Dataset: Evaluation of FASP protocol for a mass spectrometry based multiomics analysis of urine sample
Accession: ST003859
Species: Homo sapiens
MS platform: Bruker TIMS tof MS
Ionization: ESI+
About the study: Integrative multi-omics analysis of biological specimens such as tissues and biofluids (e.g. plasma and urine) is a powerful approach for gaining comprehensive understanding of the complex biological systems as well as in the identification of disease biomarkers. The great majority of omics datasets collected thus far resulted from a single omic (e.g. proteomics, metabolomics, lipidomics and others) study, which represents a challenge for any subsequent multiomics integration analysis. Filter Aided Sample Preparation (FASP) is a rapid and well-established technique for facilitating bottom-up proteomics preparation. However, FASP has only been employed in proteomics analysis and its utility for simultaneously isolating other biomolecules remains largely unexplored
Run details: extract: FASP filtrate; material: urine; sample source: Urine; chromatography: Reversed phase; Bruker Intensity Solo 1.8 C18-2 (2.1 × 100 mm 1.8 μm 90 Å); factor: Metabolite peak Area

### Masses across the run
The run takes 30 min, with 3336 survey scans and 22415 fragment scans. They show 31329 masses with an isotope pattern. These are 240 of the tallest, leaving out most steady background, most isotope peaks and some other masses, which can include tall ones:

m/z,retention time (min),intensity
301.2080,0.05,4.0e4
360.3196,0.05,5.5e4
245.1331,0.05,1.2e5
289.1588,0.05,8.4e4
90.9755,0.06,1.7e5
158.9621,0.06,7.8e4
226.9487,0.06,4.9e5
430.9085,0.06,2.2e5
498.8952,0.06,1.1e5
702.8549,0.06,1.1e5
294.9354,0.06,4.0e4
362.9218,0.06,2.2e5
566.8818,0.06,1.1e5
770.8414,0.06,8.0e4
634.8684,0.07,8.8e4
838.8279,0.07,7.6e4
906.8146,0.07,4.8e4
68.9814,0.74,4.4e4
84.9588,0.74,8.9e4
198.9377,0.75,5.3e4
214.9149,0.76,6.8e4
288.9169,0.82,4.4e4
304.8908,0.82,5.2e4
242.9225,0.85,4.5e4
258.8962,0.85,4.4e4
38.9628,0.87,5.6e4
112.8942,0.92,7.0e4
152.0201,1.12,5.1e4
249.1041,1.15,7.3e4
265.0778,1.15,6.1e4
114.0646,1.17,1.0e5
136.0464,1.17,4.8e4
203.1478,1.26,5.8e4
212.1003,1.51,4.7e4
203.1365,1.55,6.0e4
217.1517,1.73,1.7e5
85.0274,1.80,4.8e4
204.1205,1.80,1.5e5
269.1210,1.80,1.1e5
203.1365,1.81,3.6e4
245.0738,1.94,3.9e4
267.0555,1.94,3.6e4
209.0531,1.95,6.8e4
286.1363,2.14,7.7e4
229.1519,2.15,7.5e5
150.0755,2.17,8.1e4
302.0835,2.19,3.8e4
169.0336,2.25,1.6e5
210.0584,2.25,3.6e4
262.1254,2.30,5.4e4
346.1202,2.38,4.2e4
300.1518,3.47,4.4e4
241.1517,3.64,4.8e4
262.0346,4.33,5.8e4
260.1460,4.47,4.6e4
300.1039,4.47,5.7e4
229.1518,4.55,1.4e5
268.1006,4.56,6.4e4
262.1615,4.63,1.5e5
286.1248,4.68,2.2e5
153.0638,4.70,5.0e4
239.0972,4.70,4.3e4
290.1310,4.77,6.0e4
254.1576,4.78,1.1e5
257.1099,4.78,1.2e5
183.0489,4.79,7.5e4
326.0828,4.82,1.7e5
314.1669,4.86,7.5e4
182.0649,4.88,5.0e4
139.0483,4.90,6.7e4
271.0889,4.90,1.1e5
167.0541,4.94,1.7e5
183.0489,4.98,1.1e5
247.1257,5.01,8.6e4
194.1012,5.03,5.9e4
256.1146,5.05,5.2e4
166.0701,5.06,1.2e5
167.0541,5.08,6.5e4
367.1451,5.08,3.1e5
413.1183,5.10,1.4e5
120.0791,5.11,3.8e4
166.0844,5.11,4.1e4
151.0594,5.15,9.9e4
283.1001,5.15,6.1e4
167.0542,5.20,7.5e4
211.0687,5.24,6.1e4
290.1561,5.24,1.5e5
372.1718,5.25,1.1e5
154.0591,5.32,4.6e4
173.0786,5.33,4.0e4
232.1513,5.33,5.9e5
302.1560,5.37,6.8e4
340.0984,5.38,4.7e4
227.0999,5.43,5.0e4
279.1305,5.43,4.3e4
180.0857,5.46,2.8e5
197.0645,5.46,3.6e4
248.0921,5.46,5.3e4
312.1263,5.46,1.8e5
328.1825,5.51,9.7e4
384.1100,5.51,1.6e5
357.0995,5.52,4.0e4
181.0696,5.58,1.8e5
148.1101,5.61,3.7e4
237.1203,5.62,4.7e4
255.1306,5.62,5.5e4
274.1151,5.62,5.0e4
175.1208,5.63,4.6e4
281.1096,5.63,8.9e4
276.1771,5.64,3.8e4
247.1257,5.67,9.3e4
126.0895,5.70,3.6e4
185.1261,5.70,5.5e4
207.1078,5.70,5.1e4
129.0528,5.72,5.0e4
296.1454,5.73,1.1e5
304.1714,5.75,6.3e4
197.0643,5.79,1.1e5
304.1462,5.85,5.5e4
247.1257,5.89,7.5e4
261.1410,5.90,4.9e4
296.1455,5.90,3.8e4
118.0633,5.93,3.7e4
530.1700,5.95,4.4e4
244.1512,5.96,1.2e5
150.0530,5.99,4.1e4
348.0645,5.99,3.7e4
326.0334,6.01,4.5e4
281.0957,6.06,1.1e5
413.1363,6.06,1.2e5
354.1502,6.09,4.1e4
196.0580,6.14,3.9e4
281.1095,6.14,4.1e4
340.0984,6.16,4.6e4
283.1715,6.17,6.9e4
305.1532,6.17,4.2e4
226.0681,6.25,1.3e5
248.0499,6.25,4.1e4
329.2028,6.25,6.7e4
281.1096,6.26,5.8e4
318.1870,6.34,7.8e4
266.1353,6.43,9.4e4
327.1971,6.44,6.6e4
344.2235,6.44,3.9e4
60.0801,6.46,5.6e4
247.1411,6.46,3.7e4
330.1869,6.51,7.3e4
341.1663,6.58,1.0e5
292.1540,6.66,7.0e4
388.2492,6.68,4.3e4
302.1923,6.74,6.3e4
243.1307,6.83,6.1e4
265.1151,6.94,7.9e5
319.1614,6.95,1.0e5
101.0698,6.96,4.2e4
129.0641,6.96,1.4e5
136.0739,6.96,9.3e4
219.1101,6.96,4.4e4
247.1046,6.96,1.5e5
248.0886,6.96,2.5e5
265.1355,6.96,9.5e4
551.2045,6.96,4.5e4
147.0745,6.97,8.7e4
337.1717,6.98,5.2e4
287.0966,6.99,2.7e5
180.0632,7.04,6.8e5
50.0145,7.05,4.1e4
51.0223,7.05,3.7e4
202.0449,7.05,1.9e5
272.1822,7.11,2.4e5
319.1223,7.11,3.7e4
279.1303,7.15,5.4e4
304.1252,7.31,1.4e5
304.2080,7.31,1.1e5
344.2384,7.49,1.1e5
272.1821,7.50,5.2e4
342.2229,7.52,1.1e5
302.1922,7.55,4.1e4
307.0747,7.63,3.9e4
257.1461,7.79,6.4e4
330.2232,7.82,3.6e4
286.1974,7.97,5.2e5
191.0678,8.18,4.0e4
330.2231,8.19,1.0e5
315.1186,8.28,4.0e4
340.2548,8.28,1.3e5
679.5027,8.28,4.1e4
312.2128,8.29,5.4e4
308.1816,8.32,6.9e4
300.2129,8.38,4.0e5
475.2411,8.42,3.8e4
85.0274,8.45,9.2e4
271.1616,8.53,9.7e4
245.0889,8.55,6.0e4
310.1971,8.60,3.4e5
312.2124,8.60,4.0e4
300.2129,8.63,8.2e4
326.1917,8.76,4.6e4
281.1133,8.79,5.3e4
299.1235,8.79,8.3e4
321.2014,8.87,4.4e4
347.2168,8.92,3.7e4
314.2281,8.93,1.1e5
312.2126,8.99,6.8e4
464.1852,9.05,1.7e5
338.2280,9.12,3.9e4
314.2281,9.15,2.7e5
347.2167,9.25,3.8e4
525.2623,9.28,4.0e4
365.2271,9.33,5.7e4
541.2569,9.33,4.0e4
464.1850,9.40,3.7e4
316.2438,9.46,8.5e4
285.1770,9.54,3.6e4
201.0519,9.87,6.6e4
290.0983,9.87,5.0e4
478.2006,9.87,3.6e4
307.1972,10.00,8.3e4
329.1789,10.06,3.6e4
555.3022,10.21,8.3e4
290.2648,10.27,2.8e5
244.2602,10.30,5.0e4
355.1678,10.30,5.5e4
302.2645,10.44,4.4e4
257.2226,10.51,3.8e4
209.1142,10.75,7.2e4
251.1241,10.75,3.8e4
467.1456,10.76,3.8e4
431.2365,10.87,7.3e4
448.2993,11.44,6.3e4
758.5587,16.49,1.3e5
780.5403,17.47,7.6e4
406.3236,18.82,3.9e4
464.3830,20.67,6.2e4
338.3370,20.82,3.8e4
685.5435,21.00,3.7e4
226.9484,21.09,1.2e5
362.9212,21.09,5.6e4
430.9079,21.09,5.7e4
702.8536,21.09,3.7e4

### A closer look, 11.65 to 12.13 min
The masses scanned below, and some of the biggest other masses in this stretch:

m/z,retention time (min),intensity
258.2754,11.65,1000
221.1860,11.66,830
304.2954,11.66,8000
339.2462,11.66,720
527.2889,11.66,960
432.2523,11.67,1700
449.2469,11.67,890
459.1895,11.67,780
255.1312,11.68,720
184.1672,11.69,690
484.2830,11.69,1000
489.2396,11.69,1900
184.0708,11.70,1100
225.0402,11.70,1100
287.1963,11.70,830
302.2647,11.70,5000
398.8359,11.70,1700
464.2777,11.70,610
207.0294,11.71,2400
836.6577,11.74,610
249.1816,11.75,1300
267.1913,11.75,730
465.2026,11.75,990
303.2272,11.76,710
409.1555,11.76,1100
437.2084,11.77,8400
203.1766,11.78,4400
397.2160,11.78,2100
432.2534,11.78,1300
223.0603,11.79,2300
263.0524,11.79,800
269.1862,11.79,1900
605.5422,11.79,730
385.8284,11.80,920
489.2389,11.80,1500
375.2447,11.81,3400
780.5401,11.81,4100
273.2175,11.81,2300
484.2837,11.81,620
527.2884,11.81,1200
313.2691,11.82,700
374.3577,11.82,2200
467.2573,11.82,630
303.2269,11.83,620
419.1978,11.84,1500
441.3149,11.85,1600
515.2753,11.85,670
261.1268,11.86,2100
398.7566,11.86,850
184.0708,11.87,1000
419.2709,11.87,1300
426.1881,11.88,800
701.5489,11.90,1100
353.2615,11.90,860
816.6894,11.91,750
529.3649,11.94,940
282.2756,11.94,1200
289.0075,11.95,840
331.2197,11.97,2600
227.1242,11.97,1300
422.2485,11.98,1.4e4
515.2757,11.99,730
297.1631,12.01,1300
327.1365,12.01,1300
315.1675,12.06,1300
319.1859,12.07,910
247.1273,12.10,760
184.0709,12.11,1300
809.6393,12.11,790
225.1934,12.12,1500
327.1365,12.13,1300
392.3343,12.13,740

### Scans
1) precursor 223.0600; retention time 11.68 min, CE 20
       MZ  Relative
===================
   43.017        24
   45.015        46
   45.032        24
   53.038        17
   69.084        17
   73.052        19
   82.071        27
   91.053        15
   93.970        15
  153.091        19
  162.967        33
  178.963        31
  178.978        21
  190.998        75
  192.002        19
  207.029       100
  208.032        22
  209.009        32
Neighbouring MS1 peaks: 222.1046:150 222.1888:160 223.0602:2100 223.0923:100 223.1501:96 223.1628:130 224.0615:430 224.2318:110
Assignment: Fragments with one fitting formula: 45.032 C2H5O+, 43.017 C2H3O+.

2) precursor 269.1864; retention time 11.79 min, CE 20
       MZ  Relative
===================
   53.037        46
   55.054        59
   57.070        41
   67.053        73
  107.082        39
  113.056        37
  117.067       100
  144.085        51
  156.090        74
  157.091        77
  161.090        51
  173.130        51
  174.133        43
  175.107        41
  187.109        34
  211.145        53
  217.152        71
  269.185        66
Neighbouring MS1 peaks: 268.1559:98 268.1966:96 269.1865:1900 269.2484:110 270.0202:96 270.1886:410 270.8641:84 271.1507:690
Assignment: Fragments with one fitting formula: 57.070 C4H9+, 55.054 C4H7+.

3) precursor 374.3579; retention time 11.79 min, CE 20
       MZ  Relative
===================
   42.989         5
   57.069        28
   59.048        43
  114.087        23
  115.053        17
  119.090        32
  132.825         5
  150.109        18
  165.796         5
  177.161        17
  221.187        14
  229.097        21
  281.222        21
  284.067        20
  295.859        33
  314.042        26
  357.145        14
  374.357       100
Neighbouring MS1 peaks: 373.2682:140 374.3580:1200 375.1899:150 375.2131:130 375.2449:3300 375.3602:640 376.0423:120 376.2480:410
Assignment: Fragments with one fitting formula: 59.048 C3H7O+, 57.069 C4H9+.

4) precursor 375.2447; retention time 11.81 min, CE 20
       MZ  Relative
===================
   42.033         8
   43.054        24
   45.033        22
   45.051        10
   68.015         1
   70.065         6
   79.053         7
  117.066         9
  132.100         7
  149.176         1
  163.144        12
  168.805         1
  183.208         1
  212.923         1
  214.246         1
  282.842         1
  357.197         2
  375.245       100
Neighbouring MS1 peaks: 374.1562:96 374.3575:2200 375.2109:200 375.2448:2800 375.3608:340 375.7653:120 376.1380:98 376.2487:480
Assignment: Fragments with one fitting formula: 70.065 C4H8N+, 45.033 C2H5O+, 43.054 C3H7+, 42.033 C2H4N+. Possible markers: 70.065 (proline immonium). Formula candidates: C18H35N2O6+, score 0.32.

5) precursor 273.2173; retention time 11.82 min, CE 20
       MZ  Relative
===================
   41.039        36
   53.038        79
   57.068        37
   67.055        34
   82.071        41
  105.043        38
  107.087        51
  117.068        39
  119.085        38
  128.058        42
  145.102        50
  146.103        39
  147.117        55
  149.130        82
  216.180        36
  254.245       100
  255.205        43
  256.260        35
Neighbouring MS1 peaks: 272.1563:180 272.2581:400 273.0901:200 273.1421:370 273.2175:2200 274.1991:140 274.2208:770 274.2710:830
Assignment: The ion is C19H29O+. This scan alone may not settle the call.

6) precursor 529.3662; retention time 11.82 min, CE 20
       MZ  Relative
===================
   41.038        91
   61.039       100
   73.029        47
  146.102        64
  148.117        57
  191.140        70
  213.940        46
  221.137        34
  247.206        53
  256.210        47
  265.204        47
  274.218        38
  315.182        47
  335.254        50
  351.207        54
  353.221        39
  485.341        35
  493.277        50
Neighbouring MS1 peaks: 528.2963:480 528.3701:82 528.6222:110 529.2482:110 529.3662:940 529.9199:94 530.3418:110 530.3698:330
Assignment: Fragments with one fitting formula: 73.029 C3H5O2+, 41.038 C3H5+.

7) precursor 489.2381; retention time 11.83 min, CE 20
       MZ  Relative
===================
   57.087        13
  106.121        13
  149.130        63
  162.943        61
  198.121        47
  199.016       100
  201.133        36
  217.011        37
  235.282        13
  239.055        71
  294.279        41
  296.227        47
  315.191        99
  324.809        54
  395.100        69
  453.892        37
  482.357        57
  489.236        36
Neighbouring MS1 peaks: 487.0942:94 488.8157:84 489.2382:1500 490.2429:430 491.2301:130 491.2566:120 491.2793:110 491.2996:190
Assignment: Best ion formula, uncertain: C25H38NaO8+. This scan alone may not settle the call. Some main peaks are unassigned, so the spectrum may be mixed.

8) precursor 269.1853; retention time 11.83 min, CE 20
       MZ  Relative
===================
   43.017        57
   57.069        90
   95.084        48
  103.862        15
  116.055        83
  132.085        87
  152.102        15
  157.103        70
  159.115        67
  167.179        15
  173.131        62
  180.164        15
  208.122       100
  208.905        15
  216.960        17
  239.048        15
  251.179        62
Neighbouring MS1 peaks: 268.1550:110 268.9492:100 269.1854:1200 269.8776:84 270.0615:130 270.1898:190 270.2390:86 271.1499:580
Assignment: Fragments with one fitting formula: 167.179 C12H23+, 57.069 C4H9+, 43.017 C2H3O+.

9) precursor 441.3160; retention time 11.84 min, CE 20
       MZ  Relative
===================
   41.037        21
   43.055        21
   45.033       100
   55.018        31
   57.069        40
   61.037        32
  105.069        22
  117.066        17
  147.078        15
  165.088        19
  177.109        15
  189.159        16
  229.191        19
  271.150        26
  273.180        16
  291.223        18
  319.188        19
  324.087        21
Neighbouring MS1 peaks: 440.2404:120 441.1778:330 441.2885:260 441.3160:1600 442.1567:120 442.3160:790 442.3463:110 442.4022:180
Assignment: Fragments with one fitting formula: 57.069 C4H9+, 55.018 C3H3O+, 45.033 C2H5O+, 43.055 C3H7+, 41.037 C3H5+.

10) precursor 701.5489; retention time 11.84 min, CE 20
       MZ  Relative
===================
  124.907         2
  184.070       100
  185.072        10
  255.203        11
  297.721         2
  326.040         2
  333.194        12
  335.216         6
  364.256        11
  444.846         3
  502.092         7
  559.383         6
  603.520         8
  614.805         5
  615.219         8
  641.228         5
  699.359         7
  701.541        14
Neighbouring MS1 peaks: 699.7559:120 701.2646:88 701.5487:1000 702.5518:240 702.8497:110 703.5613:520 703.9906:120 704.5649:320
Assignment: Best ion formula, uncertain: C39H78N2O6P+. (p = 0.53).
Peak formulas, by exact mass: 184.070 C5H15NO4P+; 255.203 C14H27N2O2+; 559.383 C29H56N2O6P+; 603.520 C34H72N2O4P+

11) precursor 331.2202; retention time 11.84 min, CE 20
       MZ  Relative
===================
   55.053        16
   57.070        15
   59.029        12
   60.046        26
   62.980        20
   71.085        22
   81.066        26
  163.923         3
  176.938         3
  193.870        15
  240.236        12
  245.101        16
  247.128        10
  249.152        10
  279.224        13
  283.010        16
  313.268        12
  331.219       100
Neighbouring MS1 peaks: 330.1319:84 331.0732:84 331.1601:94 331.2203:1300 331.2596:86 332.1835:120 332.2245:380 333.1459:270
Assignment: Best ion formula, uncertain: C16H31N2O5+. This spectrum alone may not be enough to confirm it.

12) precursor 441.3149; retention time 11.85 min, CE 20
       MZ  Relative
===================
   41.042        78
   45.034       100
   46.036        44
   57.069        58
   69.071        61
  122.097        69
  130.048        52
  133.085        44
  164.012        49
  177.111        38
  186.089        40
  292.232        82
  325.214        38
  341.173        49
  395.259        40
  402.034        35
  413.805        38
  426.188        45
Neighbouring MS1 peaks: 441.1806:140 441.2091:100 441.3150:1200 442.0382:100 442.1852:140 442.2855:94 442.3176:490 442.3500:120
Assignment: Fragments with one fitting formula: 122.097 C8H12N+, 69.071 C5H9+, 57.069 C4H9+, 45.034 C2H5O+.

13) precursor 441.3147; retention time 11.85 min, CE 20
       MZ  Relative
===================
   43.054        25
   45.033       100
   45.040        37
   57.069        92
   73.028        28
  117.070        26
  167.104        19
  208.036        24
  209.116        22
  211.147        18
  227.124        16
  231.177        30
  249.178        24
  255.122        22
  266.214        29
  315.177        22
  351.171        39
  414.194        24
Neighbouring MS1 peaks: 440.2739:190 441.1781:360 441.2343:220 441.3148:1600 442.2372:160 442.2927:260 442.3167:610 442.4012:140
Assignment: Fragments with one fitting formula: 73.028 C3H5O2+, 57.069 C4H9+, 45.033 C2H5O+, 43.054 C3H7+.

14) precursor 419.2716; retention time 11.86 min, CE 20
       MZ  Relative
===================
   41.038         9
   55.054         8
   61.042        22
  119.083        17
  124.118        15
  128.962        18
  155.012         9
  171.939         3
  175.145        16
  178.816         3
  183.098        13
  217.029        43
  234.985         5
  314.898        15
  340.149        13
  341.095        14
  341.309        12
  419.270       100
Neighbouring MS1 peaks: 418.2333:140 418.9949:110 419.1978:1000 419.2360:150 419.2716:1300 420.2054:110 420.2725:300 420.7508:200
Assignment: Fragments with one fitting formula: 55.054 C4H7+, 41.038 C3H5+. The spectrum may be mixed.

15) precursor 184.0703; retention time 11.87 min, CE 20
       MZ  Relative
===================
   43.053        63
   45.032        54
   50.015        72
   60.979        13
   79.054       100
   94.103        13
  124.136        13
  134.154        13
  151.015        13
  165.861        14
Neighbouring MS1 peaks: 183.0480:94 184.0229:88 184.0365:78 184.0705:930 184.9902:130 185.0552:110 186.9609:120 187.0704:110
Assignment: Best ion formula, uncertain: C5H15NO4P+. Possibly formed in the source. (p = 0.63).
Peak formulas, by exact mass: 43.053 C3H7+; 45.032 C2H5O+

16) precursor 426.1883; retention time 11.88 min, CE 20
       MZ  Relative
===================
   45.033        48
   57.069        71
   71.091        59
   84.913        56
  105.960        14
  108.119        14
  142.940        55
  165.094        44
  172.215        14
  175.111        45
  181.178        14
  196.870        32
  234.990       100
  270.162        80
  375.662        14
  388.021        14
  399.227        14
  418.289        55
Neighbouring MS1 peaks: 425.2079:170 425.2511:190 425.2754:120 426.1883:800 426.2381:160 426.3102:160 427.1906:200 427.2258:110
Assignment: Fragments with one fitting formula: 57.069 C4H9+, 45.033 C2H5O+.

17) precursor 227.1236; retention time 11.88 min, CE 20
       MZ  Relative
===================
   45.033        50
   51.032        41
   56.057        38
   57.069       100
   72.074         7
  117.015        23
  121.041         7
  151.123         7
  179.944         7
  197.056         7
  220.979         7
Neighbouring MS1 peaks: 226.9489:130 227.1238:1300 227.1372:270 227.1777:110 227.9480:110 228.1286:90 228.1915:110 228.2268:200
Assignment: Fragments with one fitting formula: 151.123 C9H15N2+, 57.069 C4H9+, 45.033 C2H5O+.

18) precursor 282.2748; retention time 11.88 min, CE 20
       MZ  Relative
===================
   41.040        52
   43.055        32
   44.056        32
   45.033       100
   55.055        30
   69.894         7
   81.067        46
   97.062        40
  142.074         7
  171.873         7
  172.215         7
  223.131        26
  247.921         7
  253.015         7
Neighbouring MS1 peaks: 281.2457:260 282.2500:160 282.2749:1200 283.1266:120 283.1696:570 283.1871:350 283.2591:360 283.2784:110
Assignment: Fragments with one fitting formula: 55.055 C4H7+, 45.033 C2H5O+, 43.055 C3H7+, 41.040 C3H5+.

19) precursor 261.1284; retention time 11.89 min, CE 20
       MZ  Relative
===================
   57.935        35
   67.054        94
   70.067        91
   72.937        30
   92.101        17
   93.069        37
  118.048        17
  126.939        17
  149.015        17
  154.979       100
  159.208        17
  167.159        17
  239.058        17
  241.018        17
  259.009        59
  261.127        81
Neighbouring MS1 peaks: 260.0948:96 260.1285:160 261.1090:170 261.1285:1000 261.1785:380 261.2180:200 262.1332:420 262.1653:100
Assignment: Fragments with one fitting formula: 70.067 C4H8N+. Possible markers: 70.067 (proline immonium). The spectrum may be mixed.

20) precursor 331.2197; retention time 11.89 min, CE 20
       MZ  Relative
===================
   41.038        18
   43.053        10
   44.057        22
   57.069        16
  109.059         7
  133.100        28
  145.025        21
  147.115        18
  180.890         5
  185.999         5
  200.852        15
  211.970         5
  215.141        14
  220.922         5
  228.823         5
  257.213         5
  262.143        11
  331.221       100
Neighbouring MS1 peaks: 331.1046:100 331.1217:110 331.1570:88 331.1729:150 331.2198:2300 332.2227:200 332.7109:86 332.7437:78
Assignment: Fragments with one fitting formula: 57.069 C4H9+, 43.053 C3H7+, 41.038 C3H5+.

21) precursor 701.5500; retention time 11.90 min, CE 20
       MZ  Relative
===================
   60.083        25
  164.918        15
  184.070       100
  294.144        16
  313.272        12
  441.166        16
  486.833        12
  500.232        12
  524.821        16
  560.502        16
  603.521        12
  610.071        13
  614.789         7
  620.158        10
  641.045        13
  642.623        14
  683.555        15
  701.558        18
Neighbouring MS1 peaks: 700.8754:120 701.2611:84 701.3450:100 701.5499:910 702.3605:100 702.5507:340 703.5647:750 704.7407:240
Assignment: Best ion formula, uncertain: C39H78N2O6P+.

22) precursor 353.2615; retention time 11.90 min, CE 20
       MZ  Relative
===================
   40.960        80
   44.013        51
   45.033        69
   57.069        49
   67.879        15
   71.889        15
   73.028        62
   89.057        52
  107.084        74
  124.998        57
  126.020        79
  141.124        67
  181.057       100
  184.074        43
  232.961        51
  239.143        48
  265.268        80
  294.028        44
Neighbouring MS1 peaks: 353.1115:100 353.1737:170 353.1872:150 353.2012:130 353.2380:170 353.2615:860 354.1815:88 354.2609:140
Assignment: Fragments with one fitting formula: 73.028 C3H5O2+, 57.069 C4H9+, 45.033 C2H5O+.

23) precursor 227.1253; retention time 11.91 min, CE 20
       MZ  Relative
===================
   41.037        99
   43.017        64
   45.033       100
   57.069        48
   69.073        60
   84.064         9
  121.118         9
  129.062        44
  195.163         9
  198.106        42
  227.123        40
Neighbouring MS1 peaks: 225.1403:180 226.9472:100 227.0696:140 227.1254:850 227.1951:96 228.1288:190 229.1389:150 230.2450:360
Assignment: Fragments with one fitting formula: 57.069 C4H9+, 45.033 C2H5O+, 43.017 C2H3O+, 41.037 C3H5+. Formula candidates: C12H19O4+, score 0.46.

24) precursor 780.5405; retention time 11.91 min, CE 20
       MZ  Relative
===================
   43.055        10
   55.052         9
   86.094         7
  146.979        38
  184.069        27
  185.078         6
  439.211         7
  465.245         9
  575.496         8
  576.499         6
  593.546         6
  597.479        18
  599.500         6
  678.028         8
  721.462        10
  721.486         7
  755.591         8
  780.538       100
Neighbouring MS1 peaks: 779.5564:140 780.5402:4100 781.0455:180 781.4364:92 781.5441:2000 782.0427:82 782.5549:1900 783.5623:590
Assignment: Best ion formula, uncertain: C42H80NNaO8P+. This ion alone may not settle the call.

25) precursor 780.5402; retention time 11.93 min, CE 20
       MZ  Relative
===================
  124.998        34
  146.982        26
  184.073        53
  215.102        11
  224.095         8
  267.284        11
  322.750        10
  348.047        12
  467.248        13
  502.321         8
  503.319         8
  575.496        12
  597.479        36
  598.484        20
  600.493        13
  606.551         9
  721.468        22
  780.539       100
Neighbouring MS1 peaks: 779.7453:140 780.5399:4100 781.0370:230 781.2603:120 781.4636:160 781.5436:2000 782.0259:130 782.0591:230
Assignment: The ion is C42H80NNaO8P+. This ion alone may not settle the call. (p = 0.92).
Peak formulas, by exact mass: 467.248 C23H41NaO6P+; 721.468 C39H71NaO8P+; 780.539 precursor

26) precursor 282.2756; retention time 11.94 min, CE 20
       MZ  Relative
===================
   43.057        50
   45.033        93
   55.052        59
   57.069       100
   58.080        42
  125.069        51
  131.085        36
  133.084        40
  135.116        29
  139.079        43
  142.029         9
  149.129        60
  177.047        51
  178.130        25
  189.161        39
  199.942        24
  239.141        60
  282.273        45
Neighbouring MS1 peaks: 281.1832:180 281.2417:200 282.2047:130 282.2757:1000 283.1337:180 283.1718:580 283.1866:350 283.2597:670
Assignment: Fragments with one fitting formula: 57.069 C4H9+, 45.033 C2H5O+.

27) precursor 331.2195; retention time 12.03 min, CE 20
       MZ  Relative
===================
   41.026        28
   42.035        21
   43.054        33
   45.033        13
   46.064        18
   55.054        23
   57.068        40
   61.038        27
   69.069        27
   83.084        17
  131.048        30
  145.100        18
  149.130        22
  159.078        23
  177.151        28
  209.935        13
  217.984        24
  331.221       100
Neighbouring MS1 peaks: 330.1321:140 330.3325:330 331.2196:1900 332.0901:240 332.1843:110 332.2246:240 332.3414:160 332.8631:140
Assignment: Fragments with one fitting formula: 83.084 C6H11+, 69.069 C5H9+, 57.068 C4H9+, 55.054 C4H7+, 46.064 C2H8N+, 45.033 C2H5O+, 43.054 C3H7+, 42.035 C2H4N+.

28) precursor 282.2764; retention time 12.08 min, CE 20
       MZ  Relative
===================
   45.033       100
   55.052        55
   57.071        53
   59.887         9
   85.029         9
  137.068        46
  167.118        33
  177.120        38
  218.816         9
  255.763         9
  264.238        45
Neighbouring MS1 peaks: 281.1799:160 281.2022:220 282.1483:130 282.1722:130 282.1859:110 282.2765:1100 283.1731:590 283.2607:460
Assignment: Fragments with one fitting formula: 57.071 C4H9+, 45.033 C2H5O+.

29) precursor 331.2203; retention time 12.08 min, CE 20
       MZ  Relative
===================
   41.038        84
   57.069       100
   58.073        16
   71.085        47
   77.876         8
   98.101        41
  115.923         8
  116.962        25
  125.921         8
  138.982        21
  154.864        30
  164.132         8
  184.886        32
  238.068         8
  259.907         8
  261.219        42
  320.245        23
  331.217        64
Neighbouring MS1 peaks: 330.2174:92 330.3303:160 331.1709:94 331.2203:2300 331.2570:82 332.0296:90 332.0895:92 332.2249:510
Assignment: Fragments with one fitting formula: 71.085 C5H11+, 57.069 C4H9+, 41.038 C3H5+. Formula candidates: C16H31N2O5+, score 0.09.

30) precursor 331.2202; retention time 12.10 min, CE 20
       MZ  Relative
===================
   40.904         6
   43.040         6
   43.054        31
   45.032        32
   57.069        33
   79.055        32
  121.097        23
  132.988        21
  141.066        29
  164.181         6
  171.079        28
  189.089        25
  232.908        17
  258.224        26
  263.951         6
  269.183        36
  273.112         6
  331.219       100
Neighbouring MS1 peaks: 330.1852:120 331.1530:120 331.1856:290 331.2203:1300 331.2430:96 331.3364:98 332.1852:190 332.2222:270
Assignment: Formula candidates: C16H31N2O5+, score 0.60. If right, neutral C16H30N2O5, [M+H]+. Assuming C16H31N2O5+: assigned product ions: 269.183 C14H25N2O3+, 171.079 C12H11O+, 141.066 C6H9N2O2+, 132.988 C2HN2O5+, 121.097 C4H13N2O2+, 79.055 C6H7+, 57.069 C4H9+, 45.032 C2H5O+, 43.054 C3H7+.

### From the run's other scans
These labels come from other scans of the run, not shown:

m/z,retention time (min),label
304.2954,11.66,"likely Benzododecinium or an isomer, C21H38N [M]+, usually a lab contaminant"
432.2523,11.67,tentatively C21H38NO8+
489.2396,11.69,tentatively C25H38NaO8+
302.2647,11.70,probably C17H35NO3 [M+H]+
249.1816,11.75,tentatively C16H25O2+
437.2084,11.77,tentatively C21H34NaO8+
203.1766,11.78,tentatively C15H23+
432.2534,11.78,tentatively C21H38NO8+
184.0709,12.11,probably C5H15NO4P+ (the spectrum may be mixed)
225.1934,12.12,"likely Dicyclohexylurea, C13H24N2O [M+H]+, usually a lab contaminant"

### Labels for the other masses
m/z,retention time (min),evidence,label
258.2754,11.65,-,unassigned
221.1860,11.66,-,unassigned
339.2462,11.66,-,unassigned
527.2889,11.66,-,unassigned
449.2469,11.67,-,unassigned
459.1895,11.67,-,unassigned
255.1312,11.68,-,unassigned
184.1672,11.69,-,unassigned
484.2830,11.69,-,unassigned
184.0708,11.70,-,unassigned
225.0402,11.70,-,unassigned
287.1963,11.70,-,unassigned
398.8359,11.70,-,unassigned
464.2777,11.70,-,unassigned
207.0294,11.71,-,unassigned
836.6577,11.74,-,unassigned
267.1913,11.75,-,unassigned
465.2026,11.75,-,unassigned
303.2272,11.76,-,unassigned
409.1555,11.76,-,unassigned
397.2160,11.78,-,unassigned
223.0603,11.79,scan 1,unassigned
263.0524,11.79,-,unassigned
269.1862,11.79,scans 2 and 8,unassigned
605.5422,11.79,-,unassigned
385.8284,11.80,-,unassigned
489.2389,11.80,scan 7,"tentatively C25H38NaO8+ (the spectrum may be mixed), which with 467.2573 and 484.2837 fits [M+Na]+ of C25H38O8"
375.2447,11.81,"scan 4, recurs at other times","unassigned (perhaps background, or a peak's tail)"
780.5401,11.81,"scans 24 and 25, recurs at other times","tentatively C42H80NNaO8P+ (perhaps background, or a peak's tail)"
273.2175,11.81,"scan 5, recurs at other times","probably C19H29O+ (perhaps background, or a peak's tail)"
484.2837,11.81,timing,probably [M+NH4]+ of the molecule that gives 489.2389 (tentatively C25H38O8)
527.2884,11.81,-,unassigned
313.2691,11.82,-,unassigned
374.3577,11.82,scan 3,unassigned
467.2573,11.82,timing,probably [M+H]+ of the molecule that gives 489.2389 (tentatively C25H38O8)
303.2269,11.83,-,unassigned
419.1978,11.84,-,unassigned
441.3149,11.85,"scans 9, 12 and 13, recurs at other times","unassigned (perhaps background, or a peak's tail)"
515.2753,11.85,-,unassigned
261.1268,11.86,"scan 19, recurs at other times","unassigned (perhaps background, or a peak's tail)"
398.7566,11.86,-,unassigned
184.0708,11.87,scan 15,tentatively C5H15NO4P+
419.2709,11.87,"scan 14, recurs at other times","unassigned (perhaps background, or a peak's tail)"
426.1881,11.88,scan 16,unassigned
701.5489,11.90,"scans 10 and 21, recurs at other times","tentatively C39H78N2O6P+ (perhaps background, or a peak's tail)"
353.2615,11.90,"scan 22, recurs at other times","unassigned (perhaps background, or a peak's tail)"
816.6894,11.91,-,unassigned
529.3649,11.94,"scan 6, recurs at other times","unassigned (perhaps background, or a peak's tail)"
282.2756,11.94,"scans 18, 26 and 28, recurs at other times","unassigned (perhaps background, or a peak's tail)"
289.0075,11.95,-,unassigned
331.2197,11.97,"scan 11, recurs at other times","tentatively C16H31N2O5+ (perhaps background, or a peak's tail)"
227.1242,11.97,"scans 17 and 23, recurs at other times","unassigned (perhaps background, or a peak's tail)"
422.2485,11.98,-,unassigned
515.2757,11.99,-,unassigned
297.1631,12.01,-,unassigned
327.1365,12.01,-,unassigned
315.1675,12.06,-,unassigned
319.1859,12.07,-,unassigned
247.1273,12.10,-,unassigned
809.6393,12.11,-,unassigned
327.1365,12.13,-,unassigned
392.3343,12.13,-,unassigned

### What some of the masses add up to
- At 11.80 min, 3 masses probably come from one molecule, C25H38O8: 489.2389 [M+Na]+, 467.2573 [M+H]+ and 484.2837 [M+NH4]+.